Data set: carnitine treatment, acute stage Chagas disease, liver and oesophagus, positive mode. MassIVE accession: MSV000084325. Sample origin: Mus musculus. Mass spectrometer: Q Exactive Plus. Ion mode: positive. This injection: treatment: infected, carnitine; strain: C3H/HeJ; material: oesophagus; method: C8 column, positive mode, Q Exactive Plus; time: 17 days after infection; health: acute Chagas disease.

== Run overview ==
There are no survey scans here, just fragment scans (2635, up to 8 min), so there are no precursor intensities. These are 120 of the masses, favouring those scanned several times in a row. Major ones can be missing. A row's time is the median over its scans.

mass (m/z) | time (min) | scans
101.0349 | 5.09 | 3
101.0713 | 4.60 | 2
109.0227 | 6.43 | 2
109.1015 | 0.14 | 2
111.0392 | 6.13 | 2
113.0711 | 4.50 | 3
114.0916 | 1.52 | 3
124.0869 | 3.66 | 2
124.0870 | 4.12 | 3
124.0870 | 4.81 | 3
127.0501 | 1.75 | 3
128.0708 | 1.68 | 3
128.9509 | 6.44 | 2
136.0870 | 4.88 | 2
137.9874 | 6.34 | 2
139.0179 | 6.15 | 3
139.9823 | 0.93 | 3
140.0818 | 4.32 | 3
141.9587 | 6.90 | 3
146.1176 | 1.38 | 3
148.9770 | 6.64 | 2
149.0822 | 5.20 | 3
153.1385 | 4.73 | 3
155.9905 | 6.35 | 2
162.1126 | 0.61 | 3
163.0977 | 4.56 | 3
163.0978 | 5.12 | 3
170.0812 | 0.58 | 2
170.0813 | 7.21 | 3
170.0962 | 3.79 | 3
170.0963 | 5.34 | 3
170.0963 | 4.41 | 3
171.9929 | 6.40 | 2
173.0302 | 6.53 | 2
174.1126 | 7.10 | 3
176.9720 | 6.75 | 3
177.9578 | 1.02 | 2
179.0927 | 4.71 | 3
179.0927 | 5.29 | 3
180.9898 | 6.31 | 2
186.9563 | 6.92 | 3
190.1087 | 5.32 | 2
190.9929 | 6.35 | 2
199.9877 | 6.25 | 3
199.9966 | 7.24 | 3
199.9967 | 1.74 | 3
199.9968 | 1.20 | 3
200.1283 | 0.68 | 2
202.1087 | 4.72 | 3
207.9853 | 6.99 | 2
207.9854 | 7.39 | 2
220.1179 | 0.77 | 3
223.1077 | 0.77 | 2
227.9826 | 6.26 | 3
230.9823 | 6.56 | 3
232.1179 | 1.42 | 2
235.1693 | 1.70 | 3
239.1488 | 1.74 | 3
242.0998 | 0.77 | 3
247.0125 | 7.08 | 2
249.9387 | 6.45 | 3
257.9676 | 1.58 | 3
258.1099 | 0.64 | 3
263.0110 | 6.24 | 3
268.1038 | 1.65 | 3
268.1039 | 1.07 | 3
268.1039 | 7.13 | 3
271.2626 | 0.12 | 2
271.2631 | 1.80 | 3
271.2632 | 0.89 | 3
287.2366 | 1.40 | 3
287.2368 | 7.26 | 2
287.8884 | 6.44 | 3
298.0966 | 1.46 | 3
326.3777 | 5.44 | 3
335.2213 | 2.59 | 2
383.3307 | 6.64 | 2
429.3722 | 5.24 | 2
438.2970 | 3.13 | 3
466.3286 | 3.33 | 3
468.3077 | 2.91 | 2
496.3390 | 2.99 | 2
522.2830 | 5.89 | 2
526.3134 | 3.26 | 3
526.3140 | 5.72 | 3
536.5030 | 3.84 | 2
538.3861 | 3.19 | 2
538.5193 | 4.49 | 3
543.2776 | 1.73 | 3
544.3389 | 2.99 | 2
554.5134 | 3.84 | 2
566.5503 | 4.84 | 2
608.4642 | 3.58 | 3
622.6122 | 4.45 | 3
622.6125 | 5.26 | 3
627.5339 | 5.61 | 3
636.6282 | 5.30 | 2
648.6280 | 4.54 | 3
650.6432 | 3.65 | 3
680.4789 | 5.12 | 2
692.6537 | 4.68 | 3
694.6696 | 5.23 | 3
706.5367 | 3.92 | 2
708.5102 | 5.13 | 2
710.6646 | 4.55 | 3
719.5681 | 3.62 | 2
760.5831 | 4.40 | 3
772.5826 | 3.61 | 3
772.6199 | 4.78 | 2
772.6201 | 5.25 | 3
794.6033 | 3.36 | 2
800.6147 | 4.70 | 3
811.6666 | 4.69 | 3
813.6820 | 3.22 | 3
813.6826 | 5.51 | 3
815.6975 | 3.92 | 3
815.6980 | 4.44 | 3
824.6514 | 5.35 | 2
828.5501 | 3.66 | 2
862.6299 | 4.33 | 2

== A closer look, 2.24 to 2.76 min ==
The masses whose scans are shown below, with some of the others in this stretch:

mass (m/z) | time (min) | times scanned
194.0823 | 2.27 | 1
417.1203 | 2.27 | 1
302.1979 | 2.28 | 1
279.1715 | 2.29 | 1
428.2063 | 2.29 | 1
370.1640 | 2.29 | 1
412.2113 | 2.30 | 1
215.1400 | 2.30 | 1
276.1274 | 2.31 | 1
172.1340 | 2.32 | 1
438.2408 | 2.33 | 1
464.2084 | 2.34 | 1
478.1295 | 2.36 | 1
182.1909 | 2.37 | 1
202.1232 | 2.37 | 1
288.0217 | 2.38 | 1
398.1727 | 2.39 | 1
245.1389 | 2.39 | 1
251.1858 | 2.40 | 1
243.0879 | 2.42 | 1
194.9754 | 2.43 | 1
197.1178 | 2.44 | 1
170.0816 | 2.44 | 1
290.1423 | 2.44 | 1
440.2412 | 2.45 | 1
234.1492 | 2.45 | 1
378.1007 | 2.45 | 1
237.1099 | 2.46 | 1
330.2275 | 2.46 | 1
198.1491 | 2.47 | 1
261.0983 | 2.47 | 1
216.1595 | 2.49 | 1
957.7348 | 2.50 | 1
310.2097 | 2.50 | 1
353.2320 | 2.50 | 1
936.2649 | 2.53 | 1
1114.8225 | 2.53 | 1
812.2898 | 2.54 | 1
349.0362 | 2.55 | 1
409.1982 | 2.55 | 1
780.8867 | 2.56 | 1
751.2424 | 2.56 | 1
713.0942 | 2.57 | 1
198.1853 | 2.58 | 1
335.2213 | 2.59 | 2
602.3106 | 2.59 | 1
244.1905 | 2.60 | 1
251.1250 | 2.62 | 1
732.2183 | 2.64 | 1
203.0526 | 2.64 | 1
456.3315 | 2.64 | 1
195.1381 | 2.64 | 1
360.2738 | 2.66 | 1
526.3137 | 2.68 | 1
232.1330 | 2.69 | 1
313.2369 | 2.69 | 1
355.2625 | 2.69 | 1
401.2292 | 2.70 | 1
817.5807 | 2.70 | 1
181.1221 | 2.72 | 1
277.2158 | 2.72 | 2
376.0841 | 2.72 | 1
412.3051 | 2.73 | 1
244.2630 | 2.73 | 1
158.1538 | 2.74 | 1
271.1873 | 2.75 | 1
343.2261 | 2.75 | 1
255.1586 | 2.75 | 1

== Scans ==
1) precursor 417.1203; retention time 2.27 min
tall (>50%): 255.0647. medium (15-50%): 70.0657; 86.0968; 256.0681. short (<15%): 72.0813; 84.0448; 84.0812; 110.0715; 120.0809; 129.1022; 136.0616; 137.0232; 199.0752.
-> Low-mass fragments fit 120.0809 C8H10N+, 110.0715 C5H8N3+, 86.0968 C5H12N+, 84.0812 C5H10N+, 72.0813 C4H10N+, 70.0657 C4H8N+. Often a marker: 70.0657 (proline immonium); isomers are possible.

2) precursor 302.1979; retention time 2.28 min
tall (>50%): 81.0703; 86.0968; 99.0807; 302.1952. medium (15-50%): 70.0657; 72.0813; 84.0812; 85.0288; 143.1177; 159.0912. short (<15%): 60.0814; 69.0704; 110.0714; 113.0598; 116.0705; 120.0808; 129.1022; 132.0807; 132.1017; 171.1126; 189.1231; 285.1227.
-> Ion C15H28NO5+, likely [M+H]+ of C15H27NO5; structure open. (p = 0.75).
Annotated peaks:
  m/z 60.0814 C3H10N+
  m/z 69.0704 C5H9+
  m/z 70.0657 C4H8N+
  m/z 72.0813 C4H10N+
  m/z 81.0703 C6H9+
  m/z 84.0812 C5H10N+
  m/z 85.0288 C4H5O2+
  m/z 86.0968 C5H12N+
  m/z 99.0807 C6H11O+
  m/z 113.0598 C6H9O2+
  m/z 116.0705 C5H10NO2+
  m/z 120.0808 C8H10N+
  m/z 132.0807 C9H10N+
  m/z 132.1017 C6H14NO2+
  m/z 302.1952 C15H28NO5+ (precursor)
Possible structures for C15H27NO5 [M+H]+ (probability):
  CC1CCCC(CC(=O)OC(CC(=O)[O-])C[N+](C)(C)C)O1 (in silico) 0.12
  something else 0.88

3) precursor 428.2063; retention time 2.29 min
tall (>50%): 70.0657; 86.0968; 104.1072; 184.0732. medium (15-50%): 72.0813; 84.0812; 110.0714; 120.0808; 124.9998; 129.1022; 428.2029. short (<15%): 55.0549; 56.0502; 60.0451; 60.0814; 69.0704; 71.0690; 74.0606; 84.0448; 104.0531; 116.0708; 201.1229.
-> Ion C17H35NO9P+, likely [M+H]+ of C17H34NO9P; structure open. A better scan would help confirm this. (p = 0.72).
Annotated peaks:
  m/z 55.0549 C4H7+
  m/z 56.0502 C3H6N+
  m/z 60.0451 C2H6NO+
  m/z 60.0814 C3H10N+
  m/z 69.0704 C5H9+
  m/z 70.0657 C4H8N+
  m/z 72.0813 C4H10N+
  m/z 74.0606 C3H8NO+
  m/z 84.0448 C4H6NO+
  m/z 84.0812 C5H10N+
  m/z 86.0968 C5H12N+
  m/z 104.1072 C5H14NO+
  m/z 116.0708 C5H10NO2+
  m/z 120.0808 C8H10N+
  m/z 124.9998 C2H6O4P+
  m/z 184.0732 C5H15NO4P+
  m/z 428.2029 C17H35NO9P+ (precursor)

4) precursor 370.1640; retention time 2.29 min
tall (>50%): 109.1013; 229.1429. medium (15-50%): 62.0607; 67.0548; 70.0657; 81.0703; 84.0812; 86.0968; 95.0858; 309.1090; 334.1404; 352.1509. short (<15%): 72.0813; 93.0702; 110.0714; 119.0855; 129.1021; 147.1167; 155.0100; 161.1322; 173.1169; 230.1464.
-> Tentatively the lipid LPE 9:1;O (C14H28NO8P, [M+H]+). (p = 0.92).
Annotated peaks:
  m/z 62.0607 C2H8NO+
  m/z 67.0548 C5H7+
  m/z 70.0657 C4H8N+
  m/z 72.0813 C4H10N+
  m/z 81.0703 C6H9+
  m/z 84.0812 C5H10N+
  m/z 86.0968 C5H12N+
  m/z 93.0702 C7H9+
  m/z 95.0858 C7H11+
  m/z 109.1013 C8H13+
  m/z 119.0855 C9H11+
  m/z 147.1167 C11H15+
  m/z 155.0100 C3H8O5P+
  m/z 161.1322 C12H17+
  m/z 173.1169 C9H17O3+
  m/z 229.1429 C12H21O4+
  m/z 309.1090 C12H22O7P+ (C2H7NO lost)
  m/z 334.1404 C14H25NO6P+ (2 H2O lost)
  m/z 352.1509 C14H27NO7P+ (H2O lost)

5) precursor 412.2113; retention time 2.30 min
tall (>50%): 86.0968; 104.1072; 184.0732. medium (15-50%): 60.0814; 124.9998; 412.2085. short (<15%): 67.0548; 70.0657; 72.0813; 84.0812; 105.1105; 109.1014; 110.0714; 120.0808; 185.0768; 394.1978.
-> Tentatively the lipid LPC 9:1;O (C17H34NO8P, [M+H]+). (p = 0.75).
Annotated peaks:
  m/z 60.0814 C3H10N+
  m/z 67.0548 C5H7+
  m/z 70.0657 C4H8N+
  m/z 72.0813 C4H10N+
  m/z 84.0812 C5H10N+
  m/z 86.0968 C5H12N+
  m/z 104.1072 C5H14NO+
  m/z 109.1014 C8H13+
  m/z 120.0808 C8H10N+
  m/z 124.9998 C2H6O4P+
  m/z 184.0732 C5H15NO4P+
  m/z 394.1978 C17H33NO7P+ (H2O lost)
  m/z 412.2085 C17H35NO8P+ (precursor)

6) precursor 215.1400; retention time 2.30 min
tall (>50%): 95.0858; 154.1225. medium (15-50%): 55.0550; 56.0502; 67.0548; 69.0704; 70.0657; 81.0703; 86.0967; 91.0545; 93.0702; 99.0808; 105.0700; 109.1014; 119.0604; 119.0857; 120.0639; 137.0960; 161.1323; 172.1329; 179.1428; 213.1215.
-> Tentatively Dethiobiotin, CC1NC(=O)NC1CCCCCC(=O)O (C10H18N2O3, [M+H]+). A better scan would help confirm this. (p = 0.65).
Annotated peaks:
  m/z 55.0550 C4H7+
  m/z 56.0502 C3H6N+
  m/z 67.0548 C5H7+
  m/z 69.0704 C5H9+
  m/z 70.0657 C4H8N+
  m/z 81.0703 C6H9+
  m/z 86.0967 C5H12N+
  m/z 91.0545 C7H7+
  m/z 93.0702 C7H9+
  m/z 95.0858 C7H11+
  m/z 99.0808 C6H11O+
  m/z 105.0700 C8H9+
  m/z 109.1014 C8H13+
  m/z 119.0604 C7H7N2+
  m/z 119.0857 C9H11+
  m/z 137.0960 C9H13O+ (CH6N2O2 lost)
  m/z 154.1225 C9H16NO+ (CH3NO2 lost)
  m/z 172.1329 C9H18NO2+ (HNCO lost)
Possible structures for C10H18N2O3 [M+H]+ (probability):
  Dethiobiotin, CC1NC(=O)NC1CCCCCC(=O)O 0.65
  something else 0.35

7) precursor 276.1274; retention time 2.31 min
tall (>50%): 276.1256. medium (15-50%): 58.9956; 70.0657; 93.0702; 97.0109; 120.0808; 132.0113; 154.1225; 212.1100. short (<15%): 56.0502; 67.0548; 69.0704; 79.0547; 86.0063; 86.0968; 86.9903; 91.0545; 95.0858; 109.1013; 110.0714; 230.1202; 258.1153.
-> Tentatively 2-(7-carboxyheptyl)-1,3-thiazolidine-4-carboxylic acid, O=C(O)CCCCCCCC1NC(C(=O)O)CS1 (C12H21NO4S, [M+H]+). (p = 0.69).
Annotated peaks:
  m/z 56.0502 C3H6N+
  m/z 58.9956 C2H3S+
  m/z 67.0548 C5H7+
  m/z 69.0704 C5H9+
  m/z 70.0657 C4H8N+
  m/z 79.0547 C6H7+
  m/z 86.0063 C3H4NS+
  m/z 86.0968 C5H12N+
  m/z 86.9903 C3H3OS+
  m/z 91.0545 C7H7+
  m/z 93.0702 C7H9+
  m/z 95.0858 C7H11+
  m/z 97.0109 C5H5S+
  m/z 109.1013 C8H13+
  m/z 120.0808 C8H10N+
  m/z 132.0113 C4H6NO2S+
  m/z 154.1225 C9H16NO+
  m/z 212.1100 C11H18NOS+ (CH2O2 + H2O lost)
  m/z 230.1202 C11H20NO2S+ (CH2O2 lost)
  m/z 258.1153 C12H20NO3S+ (H2O lost)
  m/z 276.1256 C12H22NO4S+ (precursor)
Possible structures for C12H21NO4S [M+H]+ (probability):
  2-(7-carboxyheptyl)-1,3-thiazolidine-4-carboxylic acid, O=C(O)CCCCCCCC1NC(C(=O)O)CS1 0.69
  something else 0.31

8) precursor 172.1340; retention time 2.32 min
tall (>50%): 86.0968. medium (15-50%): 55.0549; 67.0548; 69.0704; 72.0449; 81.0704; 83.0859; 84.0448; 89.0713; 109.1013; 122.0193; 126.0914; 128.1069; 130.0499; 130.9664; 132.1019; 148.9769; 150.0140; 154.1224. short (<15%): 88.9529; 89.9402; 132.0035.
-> Best ion formula, uncertain: C9H18NO2+. (p = 0.76).
Annotated peaks:
  m/z 55.0549 C4H7+
  m/z 67.0548 C5H7+
  m/z 69.0704 C5H9+
  m/z 72.0449 C3H6NO+
  m/z 81.0704 C6H9+ (C3H9NO2 lost)
  m/z 83.0859 C6H11+ (C3H7NO2 lost)
  m/z 84.0448 C4H6NO+ (C5H12O lost)
  m/z 86.0968 C5H12N+ (C4H6O2 lost)
  m/z 109.1013 C8H13+ (CH5NO2 lost)
  m/z 126.0914 C7H12NO+ (C2H6O lost)
  m/z 128.1069 C7H14NO+ (C2H4O lost)
  m/z 132.1019 C6H14NO2+ (C3H4 lost)
  m/z 154.1224 C9H16NO+ (H2O lost)

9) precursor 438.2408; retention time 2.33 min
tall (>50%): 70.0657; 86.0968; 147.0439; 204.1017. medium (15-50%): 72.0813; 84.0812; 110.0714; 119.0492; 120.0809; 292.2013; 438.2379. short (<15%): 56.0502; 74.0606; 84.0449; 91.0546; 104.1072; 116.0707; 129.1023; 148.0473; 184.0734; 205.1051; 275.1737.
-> Tentatively Dicoumaroyl Spermidine, O=C(C=Cc1ccc(O)cc1)NCCCCNCCCNC(=O)C=Cc1ccc(O)cc1 (C25H31N3O4, [M+H]+). (p = 0.65).
Annotated peaks:
  m/z 56.0502 C3H6N+
  m/z 70.0657 C4H8N+
  m/z 72.0813 C4H10N+
  m/z 74.0606 C3H8NO+
  m/z 84.0449 C4H6NO+
  m/z 84.0812 C5H10N+
  m/z 86.0968 C5H12N+
  m/z 91.0546 C7H7+
  m/z 104.1072 C5H14NO+
  m/z 110.0714 C5H8N3+
  m/z 116.0707 C5H10NO2+
  m/z 119.0492 C8H7O+
  m/z 120.0809 C8H10N+
  m/z 129.1023 C6H13N2O+
  m/z 147.0439 C9H7O2+
  m/z 204.1017 C12H14NO2+
  m/z 292.2013 C16H26N3O2+
  m/z 438.2379 C25H32N3O4+ (precursor)
Possible structures for C25H31N3O4 [M+H]+ (probability):
  Dicoumaroyl Spermidine, O=C(C=Cc1ccc(O)cc1)NCCCCNCCCNC(=O)C=Cc1ccc(O)cc1 0.65
  O=C1CC(c2ccc(O)cc2)NCCCN(C(=O)C=Cc2ccc(O)cc2)CCCCN1 0.05
  NCCCNCCCCN(C(=O)C=Cc1ccc(O)cc1)C(=O)C=Cc1ccc(O)cc1 0.03
  something else 0.27

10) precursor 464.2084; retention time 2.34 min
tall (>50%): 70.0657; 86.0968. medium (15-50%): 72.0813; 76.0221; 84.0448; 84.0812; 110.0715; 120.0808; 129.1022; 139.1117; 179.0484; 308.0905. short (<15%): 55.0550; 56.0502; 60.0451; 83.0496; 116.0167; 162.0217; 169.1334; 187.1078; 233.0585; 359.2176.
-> Low-mass fragments fit 120.0808 C8H10N+, 110.0715 C5H8N3+, 86.0968 C5H12N+, 84.0812 C5H10N+, 84.0448 C4H6NO+, 83.0496 C5H7O+, 72.0813 C4H10N+, 70.0657 C4H8N+, 60.0451 C2H6NO+, 56.0502 C3H6N+, 55.0550 C4H7+. Often a marker: 120.0808 (phenylalanine immonium), 110.0715 (histidine immonium), 86.0968 (leucine or isoleucine immonium); isomers are possible.

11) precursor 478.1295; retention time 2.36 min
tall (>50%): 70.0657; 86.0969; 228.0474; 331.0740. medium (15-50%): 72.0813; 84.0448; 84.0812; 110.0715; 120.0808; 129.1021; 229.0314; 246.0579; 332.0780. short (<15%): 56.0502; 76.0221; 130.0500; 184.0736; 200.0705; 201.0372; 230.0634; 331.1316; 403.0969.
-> Low-mass fragments fit 130.0500 C5H8NO3+, 120.0808 C8H10N+, 110.0715 C5H8N3+, 86.0969 C5H12N+, 84.0812 C5H10N+, 84.0448 C4H6NO+, 72.0813 C4H10N+, 70.0657 C4H8N+, 56.0502 C3H6N+. Often a marker: 120.0808 (phenylalanine immonium), 110.0715 (histidine immonium), 84.0812 (lysine or pipecolate immonium); isomers are possible. Ranked ion formulas (unconfirmed): C17H24N3O13+ 0.27.

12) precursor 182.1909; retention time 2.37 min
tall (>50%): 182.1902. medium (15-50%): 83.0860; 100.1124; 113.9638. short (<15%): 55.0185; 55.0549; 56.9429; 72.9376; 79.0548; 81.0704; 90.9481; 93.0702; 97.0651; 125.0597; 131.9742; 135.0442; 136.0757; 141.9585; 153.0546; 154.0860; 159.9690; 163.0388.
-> Ion formula C12H24N+; adduct and structure open.

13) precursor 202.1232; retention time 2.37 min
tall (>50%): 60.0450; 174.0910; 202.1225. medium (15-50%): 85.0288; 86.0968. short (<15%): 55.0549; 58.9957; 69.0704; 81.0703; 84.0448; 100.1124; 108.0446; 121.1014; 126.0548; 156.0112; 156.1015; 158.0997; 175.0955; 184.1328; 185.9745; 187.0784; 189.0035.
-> Ion C13H16NO+, likely [M+H]+ of C13H15NO; structure open. (p = 0.73).
Annotated peaks:
  m/z 55.0549 C4H7+
  m/z 60.0450 C2H6NO+
  m/z 69.0704 C5H9+
  m/z 81.0703 C6H9+
  m/z 84.0448 C4H6NO+
  m/z 86.0968 C5H12N+
  m/z 108.0446 C6H6NO+ (C7H10 lost)
  m/z 121.1014 C9H13+ (C4H3NO lost)
  m/z 174.0910 C11H12NO+ (C2H4 lost)
  m/z 202.1225 C13H16NO+ (precursor)

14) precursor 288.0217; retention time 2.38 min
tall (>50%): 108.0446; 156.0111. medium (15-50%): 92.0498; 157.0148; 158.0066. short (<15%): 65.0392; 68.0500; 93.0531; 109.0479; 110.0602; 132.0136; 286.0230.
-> Ion C10H11ClN3O3S+, likely [M+H]+ of C10H10ClN3O3S; structure open. A better scan would help confirm this. (p = 0.73).
Annotated peaks:
  m/z 65.0392 C5H5+
  m/z 68.0500 C4H6N+
  m/z 92.0498 C6H6N+
  m/z 108.0446 C6H6NO+
  m/z 110.0602 C6H8NO+
  m/z 156.0111 C6H6NO2S+
Possible structures for C10H10ClN3O3S [M+H]+ (probability):
  Cc1onc(NS(=O)(=O)c2ccc(N)cc2)c1Cl 0.47
  something else 0.53

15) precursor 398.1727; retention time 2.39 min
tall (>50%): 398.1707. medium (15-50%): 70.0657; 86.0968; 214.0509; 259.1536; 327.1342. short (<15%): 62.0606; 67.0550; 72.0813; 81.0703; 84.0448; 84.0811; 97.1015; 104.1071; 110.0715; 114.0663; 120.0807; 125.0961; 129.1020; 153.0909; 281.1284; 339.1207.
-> Low-mass fragments fit 120.0807 C8H10N+, 114.0663 C4H8N3O+, 110.0715 C5H8N3+, 104.1071 C5H14NO+, 97.1015 C7H13+, 86.0968 C5H12N+, 84.0811 C5H10N+, 84.0448 C4H6NO+, 81.0703 C6H9+, 72.0813 C4H10N+, 70.0657 C4H8N+, 67.0550 C5H7+, 62.0606 C2H8NO+. Often a marker: 120.0807 (phenylalanine immonium), 110.0715 (histidine immonium), 104.1071 (choline); isomers are possible.

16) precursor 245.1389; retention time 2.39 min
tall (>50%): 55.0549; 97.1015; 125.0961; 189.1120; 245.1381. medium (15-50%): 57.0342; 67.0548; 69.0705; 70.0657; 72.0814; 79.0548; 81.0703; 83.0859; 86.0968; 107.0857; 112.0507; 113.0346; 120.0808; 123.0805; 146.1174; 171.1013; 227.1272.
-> Precursor loses C6H10O5 to 83.0859. Low-mass fragments fit 120.0808 C8H10N+, 112.0507 C4H6N3O+, 107.0857 C8H11+, 97.1015 C7H13+, 86.0968 C5H12N+, 83.0859 C6H11+, 81.0703 C6H9+, 79.0548 C6H7+, 72.0814 C4H10N+, 70.0657 C4H8N+, 69.0705 C5H9+, 67.0548 C5H7+, 57.0342 C3H5O+, 55.0549 C4H7+. Often a marker: 120.0808 (phenylalanine immonium), 86.0968 (leucine or isoleucine immonium), 70.0657 (proline immonium); isomers are possible. Ranked ion formulas (unconfirmed): C13H17N4O+ 0.32.

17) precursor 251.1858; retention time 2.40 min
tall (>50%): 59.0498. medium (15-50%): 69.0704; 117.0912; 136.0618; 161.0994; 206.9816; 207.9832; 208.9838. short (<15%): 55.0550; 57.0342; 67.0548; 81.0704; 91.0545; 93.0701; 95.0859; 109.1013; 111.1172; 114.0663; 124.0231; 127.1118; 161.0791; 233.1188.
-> Ion C12H27O5+, likely [M+H]+ of C12H26O5; structure open. (p = 0.90). Class: Organooxygen compounds.
Annotated peaks:
  m/z 55.0550 C4H7+
  m/z 57.0342 C3H5O+
  m/z 59.0498 C3H7O+
  m/z 67.0548 C5H7+
  m/z 69.0704 C5H9+
  m/z 81.0704 C6H9+
  m/z 91.0545 C7H7+
  m/z 93.0701 C7H9+
  m/z 95.0859 C7H11+
  m/z 109.1013 C8H13+
  m/z 111.1172 C8H15+
  m/z 117.0912 C6H13O2+
  m/z 127.1118 C8H15O+
Possible structures for C12H26O5 [M+H]+ (probability):
  Tetrapropylene glycol, CC(O)COC(C)COC(C)COC(C)CO 0.29
  CC(O)COCC(C)OC(C)COCC(C)O 0.03
  something else 0.68

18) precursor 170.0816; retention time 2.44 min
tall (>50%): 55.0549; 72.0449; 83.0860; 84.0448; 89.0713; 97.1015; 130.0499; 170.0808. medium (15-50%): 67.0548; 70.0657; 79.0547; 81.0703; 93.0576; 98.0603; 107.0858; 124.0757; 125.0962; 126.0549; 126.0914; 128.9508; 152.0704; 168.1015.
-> Best ion formula, uncertain: C8H12NO3+. (p = 0.87).
Annotated peaks:
  m/z 55.0549 C4H7+
  m/z 67.0548 C5H7+
  m/z 70.0657 C4H8N+
  m/z 72.0449 C3H6NO+ (C5H6O2 lost)
  m/z 79.0547 C6H7+ (C2H5NO3 lost)
  m/z 81.0703 C6H9+ (C2H3NO3 lost)
  m/z 83.0860 C6H11+ (C2HNO3 lost)
  m/z 84.0448 C4H6NO+ (C4H6O2 lost)
  m/z 93.0576 C6H7N+•
  m/z 98.0603 C5H8NO+ (C3H4O2 lost)
  m/z 124.0757 C7H10NO+ (CH2O2 lost)
  m/z 126.0549 C6H8NO2+ (C2H4O lost)
  m/z 126.0914 C7H12NO+ (CO2 lost)
  m/z 130.0499 C5H8NO3+ (C3H4 lost)
  m/z 152.0704 C8H10NO2+ (H2O lost)
  m/z 170.0808 C8H12NO3+ (precursor)

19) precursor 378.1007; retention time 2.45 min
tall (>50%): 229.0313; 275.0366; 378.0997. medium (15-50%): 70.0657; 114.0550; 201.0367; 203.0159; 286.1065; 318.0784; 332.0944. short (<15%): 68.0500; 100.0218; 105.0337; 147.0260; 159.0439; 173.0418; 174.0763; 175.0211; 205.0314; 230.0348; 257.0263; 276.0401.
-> Precursor loses C8H13NO5 to 175.0211. Low-mass fragments fit 114.0550 C5H8NO2+, 70.0657 C4H8N+, 68.0500 C4H6N+. Often a marker: 70.0657 (proline immonium); isomers are possible.

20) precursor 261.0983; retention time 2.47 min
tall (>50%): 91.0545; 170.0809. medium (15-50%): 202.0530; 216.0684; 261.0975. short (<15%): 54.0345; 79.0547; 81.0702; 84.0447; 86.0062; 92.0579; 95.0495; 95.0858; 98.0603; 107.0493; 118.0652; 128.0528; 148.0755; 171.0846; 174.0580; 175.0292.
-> Best ion formula, uncertain: C12H13N4O3+. A better scan would help confirm this.

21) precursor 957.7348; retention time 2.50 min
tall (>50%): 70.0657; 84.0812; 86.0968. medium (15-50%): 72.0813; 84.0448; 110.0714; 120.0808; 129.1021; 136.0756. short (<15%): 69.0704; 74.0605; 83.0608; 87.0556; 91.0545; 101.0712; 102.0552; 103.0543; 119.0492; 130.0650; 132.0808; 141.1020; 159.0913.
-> Low-mass fragments fit 159.0913 C10H11N2+, 132.0808 C9H10N+, 130.0650 C9H8N+, 120.0808 C8H10N+, 110.0714 C5H8N3+, 103.0543 C8H7+, 102.0552 C4H8NO2+, 101.0712 C4H9N2O+, 91.0545 C7H7+, 87.0556 C3H7N2O+, 86.0968 C5H12N+, 84.0812 C5H10N+, 84.0448 C4H6NO+, 83.0608 C4H7N2+, 74.0605 C3H8NO+, 72.0813 C4H10N+, 70.0657 C4H8N+, 69.0704 C5H9+. Often a marker: 120.0808 (phenylalanine immonium), 110.0714 (histidine immonium), 86.0968 (leucine or isoleucine immonium); isomers are possible.

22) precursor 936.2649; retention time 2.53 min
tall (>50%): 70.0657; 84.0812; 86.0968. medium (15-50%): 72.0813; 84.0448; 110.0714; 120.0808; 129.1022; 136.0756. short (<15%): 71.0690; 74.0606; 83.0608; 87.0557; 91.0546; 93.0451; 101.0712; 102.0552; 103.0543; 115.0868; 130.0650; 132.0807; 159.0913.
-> Low-mass fragments fit 159.0913 C10H11N2+, 132.0807 C9H10N+, 130.0650 C9H8N+, 120.0808 C8H10N+, 110.0714 C5H8N3+, 103.0543 C8H7+, 102.0552 C4H8NO2+, 101.0712 C4H9N2O+, 93.0451 C5H5N2+, 91.0546 C7H7+, 87.0557 C3H7N2O+, 86.0968 C5H12N+, 84.0812 C5H10N+, 84.0448 C4H6NO+, 83.0608 C4H7N2+, 74.0606 C3H8NO+, 72.0813 C4H10N+, 70.0657 C4H8N+. Often a marker: 120.0808 (phenylalanine immonium), 110.0714 (histidine immonium), 86.0968 (leucine or isoleucine immonium); isomers are possible.

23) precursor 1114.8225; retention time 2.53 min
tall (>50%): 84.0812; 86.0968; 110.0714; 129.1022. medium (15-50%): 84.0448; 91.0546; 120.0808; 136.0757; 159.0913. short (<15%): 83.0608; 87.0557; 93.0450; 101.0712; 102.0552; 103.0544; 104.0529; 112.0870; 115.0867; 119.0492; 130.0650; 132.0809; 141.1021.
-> Low-mass fragments fit 159.0913 C10H11N2+, 132.0809 C9H10N+, 130.0650 C9H8N+, 120.0808 C8H10N+, 115.0867 C5H11N2O+, 112.0870 C5H10N3+, 110.0714 C5H8N3+, 103.0544 C8H7+, 102.0552 C4H8NO2+, 101.0712 C4H9N2O+, 93.0450 C5H5N2+, 91.0546 C7H7+, 87.0557 C3H7N2O+, 86.0968 C5H12N+, 84.0812 C5H10N+, 84.0448 C4H6NO+, 83.0608 C4H7N2+. Often a marker: 159.0913 (tryptophan immonium), 120.0808 (phenylalanine immonium), 110.0714 (histidine immonium); isomers are possible.

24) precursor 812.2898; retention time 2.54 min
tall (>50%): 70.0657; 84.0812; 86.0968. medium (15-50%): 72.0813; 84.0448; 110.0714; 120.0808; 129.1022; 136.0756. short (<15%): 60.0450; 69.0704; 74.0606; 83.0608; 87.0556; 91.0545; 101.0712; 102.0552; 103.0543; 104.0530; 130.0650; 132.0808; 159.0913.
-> Low-mass fragments fit 159.0913 C10H11N2+, 132.0808 C9H10N+, 130.0650 C9H8N+, 120.0808 C8H10N+, 110.0714 C5H8N3+, 103.0543 C8H7+, 102.0552 C4H8NO2+, 101.0712 C4H9N2O+, 91.0545 C7H7+, 87.0556 C3H7N2O+, 86.0968 C5H12N+, 84.0812 C5H10N+, 84.0448 C4H6NO+, 83.0608 C4H7N2+, 74.0606 C3H8NO+, 72.0813 C4H10N+, 70.0657 C4H8N+, 69.0704 C5H9+, 60.0450 C2H6NO+. Often a marker: 120.0808 (phenylalanine immonium), 110.0714 (histidine immonium), 84.0812 (lysine or pipecolate immonium); isomers are possible.

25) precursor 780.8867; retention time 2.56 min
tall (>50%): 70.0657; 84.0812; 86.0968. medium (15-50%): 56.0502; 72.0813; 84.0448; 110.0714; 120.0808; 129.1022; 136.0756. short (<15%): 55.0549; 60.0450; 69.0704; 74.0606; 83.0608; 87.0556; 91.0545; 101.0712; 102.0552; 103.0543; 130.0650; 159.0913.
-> Low-mass fragments fit 159.0913 C10H11N2+, 130.0650 C9H8N+, 120.0808 C8H10N+, 110.0714 C5H8N3+, 103.0543 C8H7+, 102.0552 C4H8NO2+, 101.0712 C4H9N2O+, 91.0545 C7H7+, 87.0556 C3H7N2O+, 86.0968 C5H12N+, 84.0812 C5H10N+, 84.0448 C4H6NO+, 83.0608 C4H7N2+, 74.0606 C3H8NO+, 72.0813 C4H10N+, 70.0657 C4H8N+, 69.0704 C5H9+, 60.0450 C2H6NO+, 56.0502 C3H6N+, 55.0549 C4H7+. Often a marker: 120.0808 (phenylalanine immonium), 110.0714 (histidine immonium), 86.0968 (leucine or isoleucine immonium); isomers are possible.

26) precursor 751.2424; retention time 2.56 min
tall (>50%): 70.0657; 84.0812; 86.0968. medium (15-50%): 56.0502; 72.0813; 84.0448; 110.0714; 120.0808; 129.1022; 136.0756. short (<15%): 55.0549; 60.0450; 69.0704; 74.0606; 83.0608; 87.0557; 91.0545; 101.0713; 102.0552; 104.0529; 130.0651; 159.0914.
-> Low-mass fragments fit 159.0914 C10H11N2+, 130.0651 C9H8N+, 120.0808 C8H10N+, 110.0714 C5H8N3+, 102.0552 C4H8NO2+, 101.0713 C4H9N2O+, 91.0545 C7H7+, 87.0557 C3H7N2O+, 86.0968 C5H12N+, 84.0812 C5H10N+, 84.0448 C4H6NO+, 83.0608 C4H7N2+, 74.0606 C3H8NO+, 72.0813 C4H10N+, 70.0657 C4H8N+, 69.0704 C5H9+, 60.0450 C2H6NO+, 56.0502 C3H6N+, 55.0549 C4H7+. Often a marker: 120.0808 (phenylalanine immonium), 110.0714 (histidine immonium), 86.0968 (leucine or isoleucine immonium); isomers are possible.

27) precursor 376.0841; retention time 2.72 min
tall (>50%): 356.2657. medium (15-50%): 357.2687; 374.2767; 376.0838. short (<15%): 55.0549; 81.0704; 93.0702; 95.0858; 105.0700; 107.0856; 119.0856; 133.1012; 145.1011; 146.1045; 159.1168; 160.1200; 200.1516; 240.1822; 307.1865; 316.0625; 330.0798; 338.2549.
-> Low-mass fragments fit 159.1168 C12H15+, 145.1011 C11H13+, 133.1012 C10H13+, 119.0856 C9H11+, 107.0856 C8H11+, 105.0700 C8H9+, 95.0858 C7H11+, 93.0702 C7H9+, 81.0704 C6H9+, 55.0549 C4H7+.

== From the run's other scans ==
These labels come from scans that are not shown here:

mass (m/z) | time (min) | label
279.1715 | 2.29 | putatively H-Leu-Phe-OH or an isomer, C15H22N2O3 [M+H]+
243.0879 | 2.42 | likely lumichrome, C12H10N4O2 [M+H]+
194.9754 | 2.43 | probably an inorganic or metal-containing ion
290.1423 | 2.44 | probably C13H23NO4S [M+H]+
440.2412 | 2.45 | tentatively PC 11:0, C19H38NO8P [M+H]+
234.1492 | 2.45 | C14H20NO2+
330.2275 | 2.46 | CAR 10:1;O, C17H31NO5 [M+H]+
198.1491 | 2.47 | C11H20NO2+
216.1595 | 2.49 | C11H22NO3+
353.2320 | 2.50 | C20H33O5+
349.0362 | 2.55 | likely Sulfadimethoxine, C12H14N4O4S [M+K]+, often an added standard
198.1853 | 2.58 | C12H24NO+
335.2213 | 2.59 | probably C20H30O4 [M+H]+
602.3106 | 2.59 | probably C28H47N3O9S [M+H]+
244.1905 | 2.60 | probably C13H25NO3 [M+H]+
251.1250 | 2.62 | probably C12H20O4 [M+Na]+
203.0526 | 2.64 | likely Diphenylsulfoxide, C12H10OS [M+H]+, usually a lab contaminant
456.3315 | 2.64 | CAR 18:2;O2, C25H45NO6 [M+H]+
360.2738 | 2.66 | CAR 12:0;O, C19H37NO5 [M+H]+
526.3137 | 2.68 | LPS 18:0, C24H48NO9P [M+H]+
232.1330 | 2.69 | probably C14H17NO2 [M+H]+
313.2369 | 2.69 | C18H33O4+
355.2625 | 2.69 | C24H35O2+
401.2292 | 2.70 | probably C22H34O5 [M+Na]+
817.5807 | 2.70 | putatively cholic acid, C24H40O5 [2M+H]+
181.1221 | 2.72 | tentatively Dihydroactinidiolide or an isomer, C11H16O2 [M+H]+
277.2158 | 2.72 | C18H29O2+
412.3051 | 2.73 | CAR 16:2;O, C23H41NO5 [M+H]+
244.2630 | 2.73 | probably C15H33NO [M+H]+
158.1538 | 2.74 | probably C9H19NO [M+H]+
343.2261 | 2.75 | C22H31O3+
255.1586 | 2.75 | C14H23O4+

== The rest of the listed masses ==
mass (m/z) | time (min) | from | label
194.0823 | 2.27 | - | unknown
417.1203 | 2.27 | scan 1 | unknown
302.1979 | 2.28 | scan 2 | probably C15H27NO5 [M+H]+
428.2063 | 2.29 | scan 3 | probably C17H34NO9P [M+H]+
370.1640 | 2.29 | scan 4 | tentatively LPE 9:1;O, C14H28NO8P [M+H]+
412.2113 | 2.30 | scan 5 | tentatively LPC 9:1;O, C17H34NO8P [M+H]+
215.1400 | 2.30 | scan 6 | tentatively Dethiobiotin, C10H18N2O3 [M+H]+
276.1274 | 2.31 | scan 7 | tentatively 2-(7-carboxyheptyl)-1,3-thiazolidine-4-carboxylic acid, C12H21NO4S [M+H]+
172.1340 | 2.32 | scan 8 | tentatively C9H18NO2+
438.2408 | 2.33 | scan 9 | tentatively Dicoumaroyl Spermidine, C25H31N3O4 [M+H]+
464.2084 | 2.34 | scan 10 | unknown
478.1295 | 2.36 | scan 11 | unknown
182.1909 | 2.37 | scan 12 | probably C12H24N+
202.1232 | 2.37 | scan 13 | probably C13H15NO [M+H]+
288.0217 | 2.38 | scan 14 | probably C10H10ClN3O3S [M+H]+
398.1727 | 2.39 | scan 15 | unknown
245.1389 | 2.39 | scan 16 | unknown
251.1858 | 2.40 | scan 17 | probably C12H26O5 [M+H]+
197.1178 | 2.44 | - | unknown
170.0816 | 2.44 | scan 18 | tentatively C8H12NO3+
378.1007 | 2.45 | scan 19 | unknown
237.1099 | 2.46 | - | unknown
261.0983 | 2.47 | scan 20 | tentatively C12H13N4O3+
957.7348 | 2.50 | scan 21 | unknown
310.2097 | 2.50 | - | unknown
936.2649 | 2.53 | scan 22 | unknown
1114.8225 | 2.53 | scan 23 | unknown
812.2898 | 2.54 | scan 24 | unknown
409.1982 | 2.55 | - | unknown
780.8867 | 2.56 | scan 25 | unknown
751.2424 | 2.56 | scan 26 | unknown
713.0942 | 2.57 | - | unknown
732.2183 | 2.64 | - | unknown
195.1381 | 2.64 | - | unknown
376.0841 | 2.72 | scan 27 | unknown
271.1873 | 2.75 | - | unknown